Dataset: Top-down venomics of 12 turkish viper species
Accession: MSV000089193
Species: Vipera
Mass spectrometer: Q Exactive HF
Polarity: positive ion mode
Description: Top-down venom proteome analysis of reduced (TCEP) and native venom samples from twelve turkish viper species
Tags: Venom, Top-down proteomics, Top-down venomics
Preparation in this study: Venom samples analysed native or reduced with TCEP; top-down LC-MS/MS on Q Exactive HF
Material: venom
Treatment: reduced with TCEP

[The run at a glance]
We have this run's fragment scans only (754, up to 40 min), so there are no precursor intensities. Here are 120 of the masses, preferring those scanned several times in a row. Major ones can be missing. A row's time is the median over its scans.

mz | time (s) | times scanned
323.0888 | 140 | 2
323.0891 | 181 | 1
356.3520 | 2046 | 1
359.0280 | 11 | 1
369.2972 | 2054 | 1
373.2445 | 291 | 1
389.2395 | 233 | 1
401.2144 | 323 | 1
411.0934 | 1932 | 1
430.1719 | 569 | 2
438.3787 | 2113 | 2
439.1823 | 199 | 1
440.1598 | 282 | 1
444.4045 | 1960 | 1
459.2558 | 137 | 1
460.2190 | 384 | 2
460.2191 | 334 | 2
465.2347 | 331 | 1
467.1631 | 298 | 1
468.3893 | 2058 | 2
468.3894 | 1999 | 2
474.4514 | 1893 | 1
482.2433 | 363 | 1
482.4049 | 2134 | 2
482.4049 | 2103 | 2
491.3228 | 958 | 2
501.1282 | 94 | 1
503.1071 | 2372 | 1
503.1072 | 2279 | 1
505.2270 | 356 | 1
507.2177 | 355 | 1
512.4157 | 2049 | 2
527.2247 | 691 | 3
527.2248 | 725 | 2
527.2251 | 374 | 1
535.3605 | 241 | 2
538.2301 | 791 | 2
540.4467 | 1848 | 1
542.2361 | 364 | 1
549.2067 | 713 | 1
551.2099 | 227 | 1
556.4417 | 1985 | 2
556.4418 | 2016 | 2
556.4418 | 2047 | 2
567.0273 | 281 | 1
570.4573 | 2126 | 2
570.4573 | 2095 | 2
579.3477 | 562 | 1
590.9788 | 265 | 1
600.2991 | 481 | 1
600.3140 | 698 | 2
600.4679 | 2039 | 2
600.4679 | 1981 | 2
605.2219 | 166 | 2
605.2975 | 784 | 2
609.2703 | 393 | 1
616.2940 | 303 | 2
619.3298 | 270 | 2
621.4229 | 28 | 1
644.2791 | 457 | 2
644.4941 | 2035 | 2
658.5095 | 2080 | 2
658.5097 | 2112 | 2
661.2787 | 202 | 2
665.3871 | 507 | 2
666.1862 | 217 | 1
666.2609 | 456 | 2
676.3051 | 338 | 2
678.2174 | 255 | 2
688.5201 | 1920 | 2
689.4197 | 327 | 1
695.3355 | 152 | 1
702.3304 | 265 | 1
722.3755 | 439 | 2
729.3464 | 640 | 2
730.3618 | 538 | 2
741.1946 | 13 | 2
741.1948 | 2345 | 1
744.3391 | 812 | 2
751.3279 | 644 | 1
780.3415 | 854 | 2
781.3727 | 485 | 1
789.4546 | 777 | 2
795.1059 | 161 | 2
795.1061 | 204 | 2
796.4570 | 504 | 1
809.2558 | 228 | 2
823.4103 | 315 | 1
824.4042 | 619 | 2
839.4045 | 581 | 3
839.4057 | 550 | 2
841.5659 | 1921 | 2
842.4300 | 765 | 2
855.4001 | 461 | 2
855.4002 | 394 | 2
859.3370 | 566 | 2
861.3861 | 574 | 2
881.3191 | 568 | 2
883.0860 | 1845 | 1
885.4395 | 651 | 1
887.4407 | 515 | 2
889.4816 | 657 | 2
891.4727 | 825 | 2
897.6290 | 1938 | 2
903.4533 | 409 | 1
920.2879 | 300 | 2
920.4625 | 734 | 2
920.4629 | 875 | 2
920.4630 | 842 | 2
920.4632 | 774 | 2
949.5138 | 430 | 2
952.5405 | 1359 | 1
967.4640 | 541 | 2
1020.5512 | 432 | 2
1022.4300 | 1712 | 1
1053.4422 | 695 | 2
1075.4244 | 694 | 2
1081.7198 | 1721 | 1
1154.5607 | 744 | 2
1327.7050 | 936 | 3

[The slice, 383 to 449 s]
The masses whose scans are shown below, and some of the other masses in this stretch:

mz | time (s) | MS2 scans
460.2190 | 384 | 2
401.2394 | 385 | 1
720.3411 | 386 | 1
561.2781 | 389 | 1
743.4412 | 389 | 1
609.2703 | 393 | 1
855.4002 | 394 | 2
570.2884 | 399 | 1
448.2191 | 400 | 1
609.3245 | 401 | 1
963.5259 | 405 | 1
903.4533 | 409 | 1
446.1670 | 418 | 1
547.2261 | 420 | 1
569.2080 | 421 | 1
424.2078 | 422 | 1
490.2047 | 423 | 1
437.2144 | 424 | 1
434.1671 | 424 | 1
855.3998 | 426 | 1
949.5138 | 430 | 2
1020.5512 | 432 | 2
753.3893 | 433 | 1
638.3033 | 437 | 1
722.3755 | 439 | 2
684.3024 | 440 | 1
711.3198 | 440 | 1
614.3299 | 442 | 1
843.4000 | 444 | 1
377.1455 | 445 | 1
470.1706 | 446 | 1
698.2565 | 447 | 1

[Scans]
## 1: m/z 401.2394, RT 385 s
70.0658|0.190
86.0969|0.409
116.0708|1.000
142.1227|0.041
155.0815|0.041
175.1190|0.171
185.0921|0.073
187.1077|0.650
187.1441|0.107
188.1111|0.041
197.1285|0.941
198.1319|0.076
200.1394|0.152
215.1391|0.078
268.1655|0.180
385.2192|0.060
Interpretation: Ion C18H33N4O6+, likely [M+H]+ of C18H32N4O6; structure open. Likely class: Polypeptides.
Possible structures for C18H32N4O6 [M+H]+ (probability):
- CC(C)CC(N)C(=O)NC(C(=O)NC(C)C(=O)N1CCCC1C(=O)O)C(C)O (in silico), p=13%
- CCC(C)C(N)C(=O)NC(C(=O)NC(C)C(=O)N1CCCC1C(=O)O)C(C)O (in silico), p=6%
- something else, p=81%
Peak assignments:
- 268.1655 C13H22N3O3+
- 215.1391 C10H19N2O3+
- 200.1394 C9H18N3O2+
- 197.1285 C10H17N2O2+
- 187.1441 C9H19N2O2+
- 187.1077 C8H15N2O3+
- 185.0921 C8H13N2O3+
- 175.1190 C6H15N4O2+
- 155.0815 C7H11N2O2+
- 142.1227 C8H16NO+
- 116.0708 C5H10NO2+
- 86.0969 C5H12N+
- 70.0658 C4H8N+

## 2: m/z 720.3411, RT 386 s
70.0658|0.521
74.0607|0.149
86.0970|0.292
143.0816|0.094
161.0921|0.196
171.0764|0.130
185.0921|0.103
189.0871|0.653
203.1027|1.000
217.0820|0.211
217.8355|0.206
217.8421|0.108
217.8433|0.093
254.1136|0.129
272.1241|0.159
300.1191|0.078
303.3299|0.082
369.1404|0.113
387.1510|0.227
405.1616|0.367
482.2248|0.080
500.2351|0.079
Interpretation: Ion C29H50N7O14+, likely [M+H]+ of C29H49N7O14; structure open.
Peak assignments:
- 300.1191 C12H18N3O6+
- 272.1241 C11H18N3O5+
- 254.1136 C11H16N3O4+
- 217.0820 C8H13N2O5+
- 203.1027 C8H15N2O4+
- 189.0871 C7H13N2O4+
- 185.0921 C8H13N2O3+
- 171.0764 C7H11N2O3+
- 161.0921 C6H13N2O3+
- 143.0816 C6H11N2O2+
- 86.0970 C5H12N+
- 74.0607 C3H8NO+
- 70.0658 C4H8N+

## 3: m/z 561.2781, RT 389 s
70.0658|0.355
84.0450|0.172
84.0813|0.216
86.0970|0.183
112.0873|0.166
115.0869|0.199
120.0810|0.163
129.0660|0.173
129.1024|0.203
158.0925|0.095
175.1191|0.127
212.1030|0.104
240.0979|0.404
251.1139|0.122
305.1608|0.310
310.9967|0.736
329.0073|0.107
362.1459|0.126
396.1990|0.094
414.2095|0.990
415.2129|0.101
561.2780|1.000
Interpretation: By mass alone: 158.0925 C6H12N3O2+, 129.0660 C5H9N2O2+, 120.0810 C8H10N+, 115.0869 C5H11N2O+, 112.0873 C5H10N3+, 86.0970 C5H12N+. Possible markers: 120.0810 (phenylalanine immonium), 86.0970 (leucine or isoleucine immonium).

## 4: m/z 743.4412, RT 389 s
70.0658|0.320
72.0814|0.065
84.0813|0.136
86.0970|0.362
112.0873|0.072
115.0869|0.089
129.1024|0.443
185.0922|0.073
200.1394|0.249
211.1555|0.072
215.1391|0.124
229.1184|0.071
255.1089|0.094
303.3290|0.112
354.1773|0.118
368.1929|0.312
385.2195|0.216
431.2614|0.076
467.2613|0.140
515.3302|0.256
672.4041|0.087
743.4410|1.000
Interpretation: By mass alone: 115.0869 C5H11N2O+, 112.0873 C5H10N3+.

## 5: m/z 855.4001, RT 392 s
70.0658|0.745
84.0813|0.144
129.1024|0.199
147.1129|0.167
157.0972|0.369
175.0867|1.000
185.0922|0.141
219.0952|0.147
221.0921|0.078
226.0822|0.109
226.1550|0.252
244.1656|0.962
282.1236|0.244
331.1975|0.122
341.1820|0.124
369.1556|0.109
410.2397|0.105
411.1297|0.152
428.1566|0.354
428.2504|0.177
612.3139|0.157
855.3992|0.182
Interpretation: Ion C39H55N10O12+, likely [M+H]+ of C39H54N10O12; structure open.
Possible structures for C39H54N10O12 [M+H]+ (probability):
- NCCCCC(NC(=O)C1CCCN1C(=O)C(CO)NC(=O)C1CCCN1C(=O)C(Cc1c[nH]c2ccc(O)cc12)NC(=O)C(CC(N)=O)NC(=O)C1CCC(=O)N1)C(=O)O (in silico), p=12%
- something else, p=88%
Peak assignments:
- 855.3992 C39H55N10O12+ (precursor)
- 341.1820 C15H25N4O5+
- 331.1975 C14H27N4O5+
- 282.1236 C16H16N3O2+
- 244.1656 C11H22N3O3+
- 226.1550 C11H20N3O2+
- 226.0822 C9H12N3O4+
- 221.0921 C11H13N2O3+
- 185.0922 C8H13N2O3+
- 175.0867 C10H11N2O+
- 157.0972 C7H13N2O2+
- 147.1129 C6H15N2O2+
- 84.0813 C5H10N+
- 70.0658 C4H8N+

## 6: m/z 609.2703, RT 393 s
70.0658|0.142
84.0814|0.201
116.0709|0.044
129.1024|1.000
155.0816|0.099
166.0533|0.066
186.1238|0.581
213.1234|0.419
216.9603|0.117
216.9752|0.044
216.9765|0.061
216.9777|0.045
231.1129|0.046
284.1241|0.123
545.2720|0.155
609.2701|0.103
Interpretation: By mass alone: 155.0816 C7H11N2O2+.

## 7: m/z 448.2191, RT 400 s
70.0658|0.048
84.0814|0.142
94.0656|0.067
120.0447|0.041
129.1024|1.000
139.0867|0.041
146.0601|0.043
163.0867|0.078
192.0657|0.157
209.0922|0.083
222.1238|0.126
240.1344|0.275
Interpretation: Ion C21H30N5O6+, likely [M+H]+ of C21H29N5O6; structure open.
Possible structures for C21H29N5O6 [M+H]+ (probability):
- NCCCCC(NC(=O)C1CCC(=O)N1)C(=O)NC(CC(=O)c1ccccc1N)C(=O)O (in silico), p=16%
- something else, p=84%
Peak assignments:
- 240.1344 C11H18N3O3+
- 222.1238 C11H16N3O2+
- 209.0922 C10H13N2O3+
- 192.0657 C10H10NO3+
- 163.0867 C9H11N2O+
- 146.0601 C9H8NO+
- 139.0867 C7H11N2O+
- 120.0447 C7H6NO+
- 94.0656 C6H8N+
- 84.0814 C5H10N+
- 70.0658 C4H8N+

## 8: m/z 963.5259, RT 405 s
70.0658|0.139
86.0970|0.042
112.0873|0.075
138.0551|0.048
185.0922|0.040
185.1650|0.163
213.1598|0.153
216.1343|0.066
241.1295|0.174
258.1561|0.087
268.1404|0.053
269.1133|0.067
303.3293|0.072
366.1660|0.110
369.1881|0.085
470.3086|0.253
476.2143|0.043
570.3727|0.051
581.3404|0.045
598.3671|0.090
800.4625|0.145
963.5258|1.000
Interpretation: By mass alone: 138.0551 C7H8NO2+, 112.0873 C5H10N3+.

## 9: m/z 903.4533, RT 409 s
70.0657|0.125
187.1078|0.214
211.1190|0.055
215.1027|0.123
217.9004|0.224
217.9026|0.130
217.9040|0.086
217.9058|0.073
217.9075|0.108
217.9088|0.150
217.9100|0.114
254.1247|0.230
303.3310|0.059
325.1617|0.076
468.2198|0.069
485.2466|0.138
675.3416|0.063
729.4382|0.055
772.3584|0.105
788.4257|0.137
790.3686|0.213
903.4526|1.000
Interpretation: No confident match or formula.

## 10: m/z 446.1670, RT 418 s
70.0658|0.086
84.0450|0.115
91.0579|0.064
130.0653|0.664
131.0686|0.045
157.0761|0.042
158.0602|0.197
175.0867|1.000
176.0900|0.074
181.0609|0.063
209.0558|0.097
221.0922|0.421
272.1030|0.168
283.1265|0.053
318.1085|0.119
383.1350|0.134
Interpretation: Ion C20H24N5O7+, likely [M+H]+ of C20H23N5O7; structure open.
Possible structures for C20H23N5O7 [M+H]+ (probability):
- NC(=O)CC(NC(=O)C1CCC(=O)N1)C(=O)NC(Cc1c[nH]c2ccc(O)cc12)C(=O)O (in silico), p=10%
- something else, p=90%
Peak assignments:
- 383.1350 C19H19N4O5+ (CH5NO2 lost)
- 318.1085 C15H16N3O5+
- 272.1030 C14H14N3O3+
- 221.0922 C11H13N2O3+
- 209.0558 C9H9N2O4+
- 181.0609 C8H9N2O3+
- 175.0867 C10H11N2O+
- 158.0602 C10H8NO+
- 157.0761 C10H9N2+
- 130.0653 C9H8N+
- 84.0450 C4H6NO+
- 70.0658 C4H8N+

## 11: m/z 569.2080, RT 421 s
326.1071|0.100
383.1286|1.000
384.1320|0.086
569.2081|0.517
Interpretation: Ion C23H30N8NaO8+, likely [M+Na]+ of C23H30N8O8; structure open. This ion alone may not settle the call.
Peak assignments:
- 569.2081 C23H30N8NaO8+ (precursor)
- 383.1286 C12H20N6NaO7+
- 326.1071 C10H17N5NaO6+

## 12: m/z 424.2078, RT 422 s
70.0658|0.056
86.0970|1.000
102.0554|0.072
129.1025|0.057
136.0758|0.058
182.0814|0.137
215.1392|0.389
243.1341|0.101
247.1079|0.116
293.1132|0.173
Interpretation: [M+H]+ of C20H29N3O7; a weak lead is Ile-Glu-Tyr, CCC(C)C(N)C(=O)NC(CCC(=O)O)C(=O)NC(Cc1ccc(O)cc1)C(=O)O or something close to it.
Peak assignments:
- 293.1132 C14H17N2O5+
- 247.1079 C13H15N2O3+
- 243.1341 C11H19N2O4+
- 215.1392 C10H19N2O3+
- 182.0814 C9H12NO3+
- 136.0758 C8H10NO+
- 102.0554 C4H8NO2+
- 86.0970 C5H12N+
- 70.0658 C4H8N+

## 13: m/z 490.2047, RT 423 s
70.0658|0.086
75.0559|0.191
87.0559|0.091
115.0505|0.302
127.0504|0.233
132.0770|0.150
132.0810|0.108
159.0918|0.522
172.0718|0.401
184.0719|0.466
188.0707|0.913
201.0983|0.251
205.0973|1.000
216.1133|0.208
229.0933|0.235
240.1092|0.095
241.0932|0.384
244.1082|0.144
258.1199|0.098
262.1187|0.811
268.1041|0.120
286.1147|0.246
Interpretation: By mass alone: 172.0718 C6H10N3O3+, 159.0918 C10H11N2+, 132.0810 C9H10N+, 127.0504 C5H7N2O2+, 115.0505 C4H7N2O2+. Possible markers: 159.0918 (tryptophan immonium). Candidate ion formulas, none certain: C21H28N7O7+ 0.33.

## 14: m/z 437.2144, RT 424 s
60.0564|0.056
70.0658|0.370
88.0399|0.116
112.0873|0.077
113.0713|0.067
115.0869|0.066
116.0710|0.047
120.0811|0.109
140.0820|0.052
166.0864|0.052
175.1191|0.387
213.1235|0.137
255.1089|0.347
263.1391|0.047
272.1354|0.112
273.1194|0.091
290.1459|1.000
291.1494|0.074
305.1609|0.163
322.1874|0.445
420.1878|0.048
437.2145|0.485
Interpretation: [M+H]+ of C19H28N6O6; a weak lead is Asp-Arg-Phe, NC(N)=NCCCC(NC(=O)C(N)CC(=O)O)C(=O)NC(Cc1ccccc1)C(=O)O or something close to it. Likely class: Polypeptides.
Possible structures for C19H28N6O6 [M+H]+ (probability):
- Asp-Arg-Phe, NC(N)=NCCCC(NC(=O)C(N)CC(=O)O)C(=O)NC(Cc1ccccc1)C(=O)O, p=36%
- something else, p=64%
Peak assignments:
- 437.2145 C19H29N6O6+ (precursor)
- 420.1878 C19H26N5O6+ (NH3 lost)
- 322.1874 C15H24N5O3+
- 305.1609 C15H21N4O3+
- 290.1459 C10H20N5O5+
- 273.1194 C10H17N4O5+
- 272.1354 C10H18N5O4+
- 263.1391 C14H19N2O3+
- 255.1089 C10H15N4O4+
- 213.1235 C10H17N2O3+
- 175.1191 C6H15N4O2+
- 166.0864 C9H12NO2+
- 140.0820 C6H10N3O+
- 120.0811 C8H10N+
- 116.0710 C5H10NO2+
- 115.0869 C5H11N2O+
- 113.0713 C5H9N2O+
- 112.0873 C5H10N3+
- 88.0399 C3H6NO2+
- 70.0658 C4H8N+

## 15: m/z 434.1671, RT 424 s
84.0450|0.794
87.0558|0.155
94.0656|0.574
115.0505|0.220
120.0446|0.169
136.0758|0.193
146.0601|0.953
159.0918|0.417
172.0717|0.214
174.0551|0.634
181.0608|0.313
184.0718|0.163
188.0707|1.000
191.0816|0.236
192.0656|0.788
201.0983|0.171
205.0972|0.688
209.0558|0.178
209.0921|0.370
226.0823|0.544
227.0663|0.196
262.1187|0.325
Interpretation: Tentative composition C19H24N5O7+.
Peak assignments:
- 262.1187 C13H16N3O3+
- 227.0663 C9H11N2O5+
- 226.0823 C9H12N3O4+
- 209.0921 C10H13N2O3+
- 209.0558 C9H9N2O4+
- 205.0972 C11H13N2O2+
- 201.0983 C7H13N4O3+
- 192.0656 C10H10NO3+
- 191.0816 C10H11N2O2+
- 188.0707 C11H10NO2+
- 184.0718 C7H10N3O3+
- 181.0608 C8H9N2O3+
- 174.0551 C10H8NO2+
- 172.0717 C6H10N3O3+
- 159.0918 C10H11N2+
- 146.0601 C9H8NO+
- 136.0758 C8H10NO+
- 120.0446 C7H6NO+
- 115.0505 C4H7N2O2+
- 94.0656 C6H8N+
- 87.0558 C3H7N2O+
- 84.0450 C4H6NO+

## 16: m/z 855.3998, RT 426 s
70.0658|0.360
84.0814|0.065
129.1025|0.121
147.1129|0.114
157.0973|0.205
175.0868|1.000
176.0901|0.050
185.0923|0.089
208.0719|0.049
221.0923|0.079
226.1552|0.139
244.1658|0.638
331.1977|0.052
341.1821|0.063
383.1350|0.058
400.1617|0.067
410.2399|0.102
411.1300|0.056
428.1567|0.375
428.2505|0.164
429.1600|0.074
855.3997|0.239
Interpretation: Tentative composition C39H55N10O12+.
Peak assignments:
- 855.3997 C39H55N10O12+ (precursor)
- 341.1821 C15H25N4O5+
- 331.1977 C14H27N4O5+
- 244.1658 C11H22N3O3+
- 226.1552 C11H20N3O2+
- 221.0923 C11H13N2O3+
- 208.0719 C9H10N3O3+
- 185.0923 C8H13N2O3+
- 175.0868 C10H11N2O+
- 157.0973 C7H13N2O2+
- 147.1129 C6H15N2O2+
- 84.0814 C5H10N+
- 70.0658 C4H8N+

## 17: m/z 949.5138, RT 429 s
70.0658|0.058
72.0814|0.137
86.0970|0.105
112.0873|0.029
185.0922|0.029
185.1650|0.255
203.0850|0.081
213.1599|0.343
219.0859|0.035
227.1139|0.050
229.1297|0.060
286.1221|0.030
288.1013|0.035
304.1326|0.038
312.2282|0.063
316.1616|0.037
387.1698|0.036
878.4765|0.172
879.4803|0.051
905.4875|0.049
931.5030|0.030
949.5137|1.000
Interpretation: By mass alone: 112.0873 C5H10N3+.

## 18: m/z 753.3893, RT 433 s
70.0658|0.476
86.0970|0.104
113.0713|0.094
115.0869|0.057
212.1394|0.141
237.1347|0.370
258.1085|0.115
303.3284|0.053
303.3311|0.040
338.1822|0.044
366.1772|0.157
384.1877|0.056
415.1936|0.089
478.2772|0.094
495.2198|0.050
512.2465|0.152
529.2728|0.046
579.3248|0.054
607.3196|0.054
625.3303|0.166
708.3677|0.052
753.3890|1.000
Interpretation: Losses from the precursor: CH3NO to 708.3677. By mass alone: 115.0869 C5H11N2O+, 113.0713 C5H9N2O+.

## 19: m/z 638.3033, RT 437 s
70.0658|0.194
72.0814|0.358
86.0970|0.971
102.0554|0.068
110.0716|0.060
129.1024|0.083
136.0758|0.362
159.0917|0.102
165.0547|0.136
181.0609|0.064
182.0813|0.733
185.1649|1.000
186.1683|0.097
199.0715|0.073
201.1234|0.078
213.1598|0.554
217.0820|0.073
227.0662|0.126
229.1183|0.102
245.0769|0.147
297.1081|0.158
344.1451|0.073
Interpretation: Ion C29H44N5O11+, likely [M+H]+ of C29H43N5O11; structure open. Likely class: Polypeptides.
Peak assignments:
- 344.1451 C14H22N3O7+
- 297.1081 C13H17N2O6+
- 245.0769 C9H13N2O6+
- 229.1183 C10H17N2O4+
- 227.0662 C9H11N2O5+
- 217.0820 C8H13N2O5+
- 213.1598 C11H21N2O2+
- 201.1234 C9H17N2O3+
- 199.0715 C8H11N2O4+
- 185.1649 C10H21N2O+
- 182.0813 C9H12NO3+
- 181.0609 C8H9N2O3+
- 165.0547 C9H9O3+
- 159.0917 C10H11N2+
- 136.0758 C8H10NO+
- 110.0716 C5H8N3+
- 102.0554 C4H8NO2+
- 86.0970 C5H12N+
- 72.0814 C4H10N+
- 70.0658 C4H8N+

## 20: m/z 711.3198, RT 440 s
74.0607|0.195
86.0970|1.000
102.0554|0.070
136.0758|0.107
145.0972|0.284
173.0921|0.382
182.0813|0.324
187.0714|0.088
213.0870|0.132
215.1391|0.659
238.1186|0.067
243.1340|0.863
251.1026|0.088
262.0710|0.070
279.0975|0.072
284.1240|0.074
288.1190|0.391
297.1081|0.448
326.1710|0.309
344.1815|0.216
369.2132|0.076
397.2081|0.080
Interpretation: By mass alone: 173.0921 C7H13N2O3+, 145.0972 C6H13N2O2+, 136.0758 C8H10NO+, 102.0554 C4H8NO2+, 86.0970 C5H12N+. Possible markers: 86.0970 (leucine or isoleucine immonium).

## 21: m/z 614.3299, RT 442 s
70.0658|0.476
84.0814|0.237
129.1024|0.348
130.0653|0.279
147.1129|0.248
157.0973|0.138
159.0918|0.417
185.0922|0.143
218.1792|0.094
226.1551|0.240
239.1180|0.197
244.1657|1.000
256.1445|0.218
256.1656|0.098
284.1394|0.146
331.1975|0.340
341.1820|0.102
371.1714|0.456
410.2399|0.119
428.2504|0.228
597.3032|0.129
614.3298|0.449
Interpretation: Ion C30H44N7O7+, likely [M+H]+ of C30H43N7O7; structure open. Likely class: Polypeptides.
Possible structures for C30H43N7O7 [M+H]+ (probability):
- NCCCCC(NC(=O)C1CCCN1C(=O)C(CO)NC(=O)C1CCCN1C(=O)C(N)Cc1c[nH]c2ccccc12)C(=O)O (in silico), p=16%
- something else, p=84%
Peak assignments:
- 614.3298 C30H44N7O7+ (precursor)
- 597.3032 C30H41N6O7+ (NH3 lost)
- 428.2504 C19H34N5O6+
- 410.2399 C19H32N5O5+
- 371.1714 C19H23N4O4+
- 341.1820 C15H25N4O5+
- 331.1975 C14H27N4O5+
- 284.1394 C16H18N3O2+
- 256.1656 C12H22N3O3+
- 256.1445 C15H18N3O+
- 244.1657 C11H22N3O3+
- 239.1180 C15H15N2O+
- 226.1551 C11H20N3O2+
- 185.0922 C8H13N2O3+
- 159.0918 C10H11N2+
- 157.0973 C7H13N2O2+
- 147.1129 C6H15N2O2+
- 130.0653 C9H8N+
- 84.0814 C5H10N+
- 70.0658 C4H8N+

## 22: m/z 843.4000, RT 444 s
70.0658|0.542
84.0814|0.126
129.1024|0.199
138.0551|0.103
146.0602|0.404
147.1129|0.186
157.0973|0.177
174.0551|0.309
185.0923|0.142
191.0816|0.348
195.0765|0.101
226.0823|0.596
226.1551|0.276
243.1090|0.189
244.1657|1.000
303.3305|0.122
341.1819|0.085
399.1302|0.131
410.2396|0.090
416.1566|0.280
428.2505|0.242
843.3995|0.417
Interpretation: Tentative composition C38H55N10O12+. This ion alone may not settle the call.
Peak assignments:
- 843.3995 C38H55N10O12+ (precursor)
- 399.1302 C19H19N4O6+
- 341.1819 C15H25N4O5+
- 244.1657 C11H22N3O3+
- 243.1090 C9H15N4O4+
- 226.1551 C11H20N3O2+
- 226.0823 C9H12N3O4+
- 195.0765 C9H11N2O3+
- 191.0816 C10H11N2O2+
- 185.0923 C8H13N2O3+
- 174.0551 C10H8NO2+
- 157.0973 C7H13N2O2+
- 147.1129 C6H15N2O2+
- 146.0602 C9H8NO+
- 138.0551 C7H8NO2+
- 84.0814 C5H10N+
- 70.0658 C4H8N+

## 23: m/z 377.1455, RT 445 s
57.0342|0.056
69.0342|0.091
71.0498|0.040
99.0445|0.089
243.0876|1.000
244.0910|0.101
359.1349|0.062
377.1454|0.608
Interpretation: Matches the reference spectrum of Riboflavin. Formula C17H20N4O6, ion [M+H]+, structure Cc1cc2nc3c(=O)[nH]c(=O)nc-3n(CC(O)C(O)C(O)CO)c2cc1C.
Peak assignments:
- 377.1454 C17H21N4O6+ (precursor)
- 359.1349 C17H19N4O5+ (H2O lost)
- 243.0876 C12H11N4O2+ (piece *n1c2nc(=O)[nH]c(=O)c-2nc2cc(C)c(C)cc21)
- 99.0445 C5H7O2+
- 71.0498 C4H7O+
- 69.0342 C4H5O+
- 57.0342 C3H5O+

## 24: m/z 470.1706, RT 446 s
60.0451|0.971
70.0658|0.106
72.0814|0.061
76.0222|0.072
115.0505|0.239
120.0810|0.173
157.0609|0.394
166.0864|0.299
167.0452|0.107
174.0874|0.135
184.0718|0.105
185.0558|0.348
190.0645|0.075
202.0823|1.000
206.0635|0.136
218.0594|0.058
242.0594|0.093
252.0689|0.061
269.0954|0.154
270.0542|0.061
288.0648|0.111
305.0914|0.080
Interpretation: Ion C19H28N5O7S+, likely [M+H]+ of C19H27N5O7S; structure open. Likely class: Polypeptides.
Possible structures for C19H27N5O7S [M+H]+ (probability):
- NC(=O)CC(NC(=O)C(N)CO)C(=O)NC(CS)C(=O)NC(Cc1ccccc1)C(=O)O (in silico), p=8%
- NC(=O)CC(N)C(=O)NC(CO)C(=O)NC(CS)C(=O)NC(Cc1ccccc1)C(=O)O (in silico), p=4%
- something else, p=88%
Peak assignments:
- 270.0542 C10H12N3O4S+
- 269.0954 C12H17N2O3S+
- 252.0689 C12H14NO3S+
- 206.0635 C11H12NOS+
- 202.0823 C7H12N3O4+
- 185.0558 C7H9N2O4+
- 184.0718 C7H10N3O3+
- 174.0874 C6H12N3O3+
- 167.0452 C7H7N2O3+
- 166.0864 C9H12NO2+
- 157.0609 C6H9N2O3+
- 120.0810 C8H10N+
- 115.0505 C4H7N2O2+
- 76.0222 C2H6NS+
- 72.0814 C4H10N+
- 70.0658 C4H8N+
- 60.0451 C2H6NO+

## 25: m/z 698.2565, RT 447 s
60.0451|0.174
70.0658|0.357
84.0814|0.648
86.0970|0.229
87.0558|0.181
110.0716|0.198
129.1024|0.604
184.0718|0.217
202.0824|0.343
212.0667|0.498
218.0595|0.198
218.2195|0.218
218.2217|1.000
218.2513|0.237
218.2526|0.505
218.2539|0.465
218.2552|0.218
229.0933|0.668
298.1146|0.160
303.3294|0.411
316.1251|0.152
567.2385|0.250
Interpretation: By mass alone: 110.0716 C5H8N3+, 87.0558 C3H7N2O+, 86.0970 C5H12N+. Possible markers: 110.0716 (histidine immonium).

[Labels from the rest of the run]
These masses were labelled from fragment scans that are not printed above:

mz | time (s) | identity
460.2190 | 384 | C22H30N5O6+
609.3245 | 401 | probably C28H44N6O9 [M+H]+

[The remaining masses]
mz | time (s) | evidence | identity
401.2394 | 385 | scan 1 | probably C18H32N4O6 [M+H]+
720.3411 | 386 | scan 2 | probably C29H49N7O14 [M+H]+
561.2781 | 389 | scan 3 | unassigned
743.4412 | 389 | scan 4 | unassigned
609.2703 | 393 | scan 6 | unassigned
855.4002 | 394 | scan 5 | probably C39H54N10O12 [M+H]+
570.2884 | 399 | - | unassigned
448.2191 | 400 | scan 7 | probably C21H29N5O6 [M+H]+
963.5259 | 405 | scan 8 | unassigned
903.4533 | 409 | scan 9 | unassigned
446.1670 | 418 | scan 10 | probably C20H23N5O7 [M+H]+
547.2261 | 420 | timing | probably [M+H]+ of the molecule that gives 569.2080 (C23H30N8O8)
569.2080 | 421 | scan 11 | probably C23H30N8O8 [M+Na]+
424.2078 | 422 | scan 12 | tentatively Ile-Glu-Tyr or an isomer, C20H29N3O7 [M+H]+
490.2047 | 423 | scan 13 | unassigned
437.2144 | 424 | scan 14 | tentatively Asp-Arg-Phe or an isomer, C19H28N6O6 [M+H]+
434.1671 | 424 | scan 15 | tentatively C19H24N5O7+
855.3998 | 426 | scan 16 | tentatively C39H55N10O12+
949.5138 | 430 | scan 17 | unassigned
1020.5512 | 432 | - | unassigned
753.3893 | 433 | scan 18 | unassigned
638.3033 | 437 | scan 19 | probably C29H43N5O11 [M+H]+
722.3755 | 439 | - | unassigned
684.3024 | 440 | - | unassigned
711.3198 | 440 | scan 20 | unassigned
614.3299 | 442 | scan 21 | probably C30H43N7O7 [M+H]+
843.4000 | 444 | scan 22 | tentatively C38H55N10O12+
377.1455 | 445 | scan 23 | putatively Riboflavin, C17H20N4O6 [M+H]+
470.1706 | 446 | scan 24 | probably C19H27N5O7S [M+H]+
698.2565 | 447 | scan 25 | unassigned

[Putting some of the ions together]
- At 421 s, 2 masses probably come from one molecule, C23H30N8O8: 569.2080 [M+Na]+ and 547.2261 [M+H]+.